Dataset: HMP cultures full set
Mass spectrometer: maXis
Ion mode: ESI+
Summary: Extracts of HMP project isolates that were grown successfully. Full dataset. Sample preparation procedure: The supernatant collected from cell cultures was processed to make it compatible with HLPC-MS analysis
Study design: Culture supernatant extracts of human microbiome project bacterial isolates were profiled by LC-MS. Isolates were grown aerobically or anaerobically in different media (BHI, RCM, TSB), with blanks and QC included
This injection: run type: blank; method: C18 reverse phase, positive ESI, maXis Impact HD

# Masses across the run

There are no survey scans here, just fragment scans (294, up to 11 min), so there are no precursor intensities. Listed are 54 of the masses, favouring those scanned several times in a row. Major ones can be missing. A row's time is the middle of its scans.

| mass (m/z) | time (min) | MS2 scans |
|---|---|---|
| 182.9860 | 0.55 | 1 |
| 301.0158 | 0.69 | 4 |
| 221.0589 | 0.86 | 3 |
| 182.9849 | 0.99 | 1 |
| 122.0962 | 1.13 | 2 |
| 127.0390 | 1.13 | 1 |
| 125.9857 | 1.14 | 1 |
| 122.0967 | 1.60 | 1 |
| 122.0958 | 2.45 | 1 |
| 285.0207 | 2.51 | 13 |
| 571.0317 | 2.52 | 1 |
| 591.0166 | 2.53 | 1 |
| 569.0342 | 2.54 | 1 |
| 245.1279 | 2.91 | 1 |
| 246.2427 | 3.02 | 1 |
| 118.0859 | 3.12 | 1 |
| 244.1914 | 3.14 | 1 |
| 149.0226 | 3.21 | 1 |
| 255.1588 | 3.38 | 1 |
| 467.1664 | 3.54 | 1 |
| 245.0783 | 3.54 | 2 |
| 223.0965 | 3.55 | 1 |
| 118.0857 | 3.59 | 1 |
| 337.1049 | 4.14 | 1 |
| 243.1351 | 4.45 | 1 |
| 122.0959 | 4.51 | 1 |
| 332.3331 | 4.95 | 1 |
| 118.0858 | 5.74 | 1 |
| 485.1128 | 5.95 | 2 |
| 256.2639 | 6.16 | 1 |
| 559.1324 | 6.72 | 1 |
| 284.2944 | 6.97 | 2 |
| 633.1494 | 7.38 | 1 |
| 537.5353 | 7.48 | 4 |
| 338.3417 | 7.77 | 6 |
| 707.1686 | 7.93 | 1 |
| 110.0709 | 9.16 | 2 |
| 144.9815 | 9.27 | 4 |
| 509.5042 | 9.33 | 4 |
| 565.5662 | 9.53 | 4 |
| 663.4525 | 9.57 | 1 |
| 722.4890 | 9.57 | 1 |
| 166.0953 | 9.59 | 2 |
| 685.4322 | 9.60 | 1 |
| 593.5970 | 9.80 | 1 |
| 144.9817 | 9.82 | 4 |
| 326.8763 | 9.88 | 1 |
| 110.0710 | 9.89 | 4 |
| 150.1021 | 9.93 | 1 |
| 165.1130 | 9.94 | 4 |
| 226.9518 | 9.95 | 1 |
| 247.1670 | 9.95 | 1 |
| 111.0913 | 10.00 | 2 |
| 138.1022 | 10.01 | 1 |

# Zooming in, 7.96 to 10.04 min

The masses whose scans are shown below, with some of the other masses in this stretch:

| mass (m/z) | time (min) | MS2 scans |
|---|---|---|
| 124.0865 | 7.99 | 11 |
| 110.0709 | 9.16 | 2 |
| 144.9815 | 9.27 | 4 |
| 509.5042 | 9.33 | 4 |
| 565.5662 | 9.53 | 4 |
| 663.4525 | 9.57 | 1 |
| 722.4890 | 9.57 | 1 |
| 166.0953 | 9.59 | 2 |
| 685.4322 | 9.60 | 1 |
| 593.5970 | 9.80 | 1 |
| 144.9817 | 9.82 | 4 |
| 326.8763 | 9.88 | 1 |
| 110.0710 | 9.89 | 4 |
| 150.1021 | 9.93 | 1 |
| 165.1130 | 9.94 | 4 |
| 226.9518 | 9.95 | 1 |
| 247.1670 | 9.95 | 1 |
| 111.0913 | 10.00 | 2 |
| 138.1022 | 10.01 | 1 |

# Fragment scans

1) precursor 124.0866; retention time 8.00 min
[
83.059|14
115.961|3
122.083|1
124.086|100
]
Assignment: The ion is C6H10N3+.
Annotated peaks: m/z 83.059 C4H7N2+ loss of C2H3N; m/z 124.086 C6H10N3+ precursor

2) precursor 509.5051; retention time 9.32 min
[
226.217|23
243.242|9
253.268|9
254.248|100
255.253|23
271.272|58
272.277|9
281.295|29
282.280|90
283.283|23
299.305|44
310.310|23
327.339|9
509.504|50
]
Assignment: C32H65N2O2+; most likely C32H64N2O2 as [M+H]+. No structure assigned. Class: Fatty Acyls.
Chance of each structure for C32H64N2O2 [M+H]+: 50% N-[2-(tetradecanoylamino)ethyl]hexadecanamide, CCCCCCCCCCCCCCCC(=O)NCCNC(=O)CCCCCCCCCCCCC; 50% none of these
Annotated peaks: m/z 226.217 C14H28NO+; m/z 243.242 C14H31N2O+; m/z 254.248 C16H32NO+; m/z 271.272 C16H35N2O+; m/z 281.295 C18H37N2+; m/z 282.280 C18H36NO+; m/z 299.305 C18H39N2O+; m/z 310.310 C20H40NO+; m/z 509.504 C32H65N2O2+ precursor

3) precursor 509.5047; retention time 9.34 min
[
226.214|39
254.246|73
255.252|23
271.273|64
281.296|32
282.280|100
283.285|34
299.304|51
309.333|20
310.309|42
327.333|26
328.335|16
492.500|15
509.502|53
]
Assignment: C32H65N2O2+; most likely C32H64N2O2 as [M+H]+. No structure assigned. Class: Fatty Acyls.
Chance of each structure for C32H64N2O2 [M+H]+: 50% N-[2-(tetradecanoylamino)ethyl]hexadecanamide, CCCCCCCCCCCCCCCC(=O)NCCNC(=O)CCCCCCCCCCCCC; 50% none of these
Annotated peaks: m/z 226.214 C14H28NO+; m/z 254.246 C16H32NO+; m/z 271.273 C16H35N2O+; m/z 281.296 C18H37N2+; m/z 282.280 C18H36NO+; m/z 299.304 C18H39N2O+; m/z 310.309 C20H40NO+; m/z 509.502 C32H65N2O2+ precursor

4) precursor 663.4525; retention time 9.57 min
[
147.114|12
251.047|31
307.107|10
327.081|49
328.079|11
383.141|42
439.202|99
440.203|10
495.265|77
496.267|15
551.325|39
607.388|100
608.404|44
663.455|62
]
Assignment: [M+H]+ of C42H63O4P. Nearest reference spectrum Tris(2,4-di-tert-butylphenyl)phosphate, CC(C)(C)c1ccc(OP(=O)(Oc2ccc(C(C)(C)C)cc2C(C)(C)C)Oc2ccc(C(C)(C)C)cc2C(C)(C)C)c(C(C)(C)C)c1; the fit is partial, so an isomer is as likely.
Annotated peaks: m/z 383.141 C22H24O4P+; m/z 439.202 C26H32O4P+; m/z 495.265 C30H40O4P+; m/z 551.325 C34H48O4P+; m/z 607.388 C38H56O4P+ loss of C4H8; m/z 663.455 C42H64O4P+ precursor

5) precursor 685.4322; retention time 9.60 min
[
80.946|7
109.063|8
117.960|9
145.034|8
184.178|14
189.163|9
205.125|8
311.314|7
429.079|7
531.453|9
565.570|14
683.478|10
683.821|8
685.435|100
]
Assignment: Comes out with scan 4, and together they fit one molecule, C42H63O4P, as [M+H]+ there and [M+Na]+ here. That would make the ion C42H63NaO4P+.

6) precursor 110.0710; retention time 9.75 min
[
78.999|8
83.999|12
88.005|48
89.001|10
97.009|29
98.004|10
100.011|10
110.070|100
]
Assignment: Best ion formula, uncertain: C5H8N3+. This scan alone may not settle the call.

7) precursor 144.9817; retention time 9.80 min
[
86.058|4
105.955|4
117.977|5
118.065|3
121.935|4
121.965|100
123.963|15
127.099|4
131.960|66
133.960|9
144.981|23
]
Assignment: Reads as inorganic or metal-containing ion.

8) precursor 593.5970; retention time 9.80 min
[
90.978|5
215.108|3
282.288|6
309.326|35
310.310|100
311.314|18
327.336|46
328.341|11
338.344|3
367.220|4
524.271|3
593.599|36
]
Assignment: [M+H]+ of C38H76N2O2; a weak lead is CCCCCCCCCCCCCCCCCC(=O)NCCNC(=O)CCCCCCCCCCCCCCCCC or something close to it. Class: Fatty Acyls. This scan alone may not settle the call.
Annotated peaks: m/z 309.326 C20H41N2+; m/z 310.310 C20H40NO+; m/z 327.336 C20H43N2O+; m/z 593.599 C38H77N2O2+ precursor

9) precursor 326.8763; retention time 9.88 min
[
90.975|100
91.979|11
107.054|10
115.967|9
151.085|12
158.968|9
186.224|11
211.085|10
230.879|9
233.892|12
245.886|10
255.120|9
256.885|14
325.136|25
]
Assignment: Likely salt cluster ion: C2H4O4Cl2F3Na3K+. This scan alone may not settle the call.

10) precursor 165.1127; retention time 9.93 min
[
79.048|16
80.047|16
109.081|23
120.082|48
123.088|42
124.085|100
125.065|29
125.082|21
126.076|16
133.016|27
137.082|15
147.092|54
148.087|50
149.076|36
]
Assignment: Losses from the precursor: NH3 to 148.087, C2H4 to 137.082.

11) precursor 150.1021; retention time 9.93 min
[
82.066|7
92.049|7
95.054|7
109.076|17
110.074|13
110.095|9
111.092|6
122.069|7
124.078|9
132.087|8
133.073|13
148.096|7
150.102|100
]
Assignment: Best ion formula, uncertain: C8H12N3+.

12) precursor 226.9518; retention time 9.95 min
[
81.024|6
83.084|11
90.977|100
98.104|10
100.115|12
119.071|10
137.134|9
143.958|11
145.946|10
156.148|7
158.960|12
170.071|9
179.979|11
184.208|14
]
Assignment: Reads as salt cluster ion. This scan alone may not settle the call.

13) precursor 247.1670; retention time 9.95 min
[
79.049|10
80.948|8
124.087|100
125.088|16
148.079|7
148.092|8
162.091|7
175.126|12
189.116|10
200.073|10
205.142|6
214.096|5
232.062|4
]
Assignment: The ion is C12H19N6+. This scan alone may not settle the call.
Annotated peaks: m/z 124.087 C6H10N3+

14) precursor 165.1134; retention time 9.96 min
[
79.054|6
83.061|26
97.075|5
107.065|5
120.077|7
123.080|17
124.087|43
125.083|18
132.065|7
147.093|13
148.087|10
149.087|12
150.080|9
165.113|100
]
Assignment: The ion is C8H13N4+.
Annotated peaks: m/z 79.054 C6H7+ loss of C2H6N4; m/z 83.061 C4H7N2+ loss of C4H6N2; m/z 97.075 C5H9N2+ loss of C3H4N2; m/z 124.087 C6H10N3+ loss of C2H3N; m/z 125.083 C5H9N4+ loss of C3H4; m/z 148.087 C8H10N3+ loss of NH3; m/z 165.113 C8H13N4+ precursor

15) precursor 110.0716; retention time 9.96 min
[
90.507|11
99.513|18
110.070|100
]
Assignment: The ion is C5H8N3+. This scan alone may not settle the call.

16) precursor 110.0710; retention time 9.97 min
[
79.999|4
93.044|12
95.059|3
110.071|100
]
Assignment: C5H8N3+; most likely C5H7N3 as [M+H]+. No structure assigned.
Chance of each structure for C5H7N3 [M+H]+: 26% 3,4-diaminopyridine, N=c1cc[nH]cc1N; 7% 2-amino-4-methylpyrimidine, Cc1ccnc(N)n1; 6% pyridin-2-ylhydrazine, NNc1ccccn1; 61% none of these
Annotated peaks: m/z 93.044 C5H5N2+ loss of NH3; m/z 110.071 C5H8N3+ precursor

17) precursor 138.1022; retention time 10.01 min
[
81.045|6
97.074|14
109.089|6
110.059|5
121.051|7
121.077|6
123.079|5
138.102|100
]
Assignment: The ion is C7H12N3+.

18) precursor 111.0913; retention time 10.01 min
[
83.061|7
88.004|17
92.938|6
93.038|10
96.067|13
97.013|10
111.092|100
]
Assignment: Best ion formula, uncertain: C6H11N2+.

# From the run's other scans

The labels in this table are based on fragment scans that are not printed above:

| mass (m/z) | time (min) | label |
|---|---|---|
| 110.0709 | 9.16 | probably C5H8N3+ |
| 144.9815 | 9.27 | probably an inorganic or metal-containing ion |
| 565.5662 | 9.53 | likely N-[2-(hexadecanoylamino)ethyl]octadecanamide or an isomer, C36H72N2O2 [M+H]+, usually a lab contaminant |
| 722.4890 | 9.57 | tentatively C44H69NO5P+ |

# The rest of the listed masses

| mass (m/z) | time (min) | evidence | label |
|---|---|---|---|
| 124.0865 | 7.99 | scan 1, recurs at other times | C6H10N3+ (perhaps background, or a peak's tail) |
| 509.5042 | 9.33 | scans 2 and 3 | probably C32H64N2O2 [M+H]+ |
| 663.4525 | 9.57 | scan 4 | tentatively Tris(2,4-di-tert-butylphenyl)phosphate or an isomer, C42H63O4P [M+H]+, usually a lab contaminant |
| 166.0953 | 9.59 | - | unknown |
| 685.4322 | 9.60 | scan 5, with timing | probably [M+Na]+ of the molecule that gives 663.4525 (tentatively Tris(2,4-di-tert-butylphenyl)phosphate or an isomer), usually a lab contaminant |
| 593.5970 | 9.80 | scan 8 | tentatively CCCCCCCCCCCCCCCCCC(=O)NCCNC(=O)CCCCCCCCCCCCCCCCC or an isomer, C38H76N2O2 [M+H]+, usually a lab contaminant |
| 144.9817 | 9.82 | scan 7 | probably an inorganic or metal-containing ion |
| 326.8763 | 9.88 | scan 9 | probably a salt cluster ion |
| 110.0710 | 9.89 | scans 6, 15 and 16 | probably C5H7N3 [M+H]+ |
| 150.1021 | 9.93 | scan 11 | tentatively C8H12N3+ |
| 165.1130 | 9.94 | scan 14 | C8H13N4+ |
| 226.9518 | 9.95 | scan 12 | probably a salt cluster ion |
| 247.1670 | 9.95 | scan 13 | probably C12H19N6+ |
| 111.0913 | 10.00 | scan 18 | tentatively C6H11N2+ |
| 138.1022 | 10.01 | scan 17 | probably C7H12N3+ |

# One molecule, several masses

- At 9.57 min, 2 masses probably come from one molecule, tentatively Tris(2,4-di-tert-butylphenyl)phosphate or an isomer (C42H63O4P), usually a lab contaminant: 663.4525 [M+H]+ and 685.4322 [M+Na]+.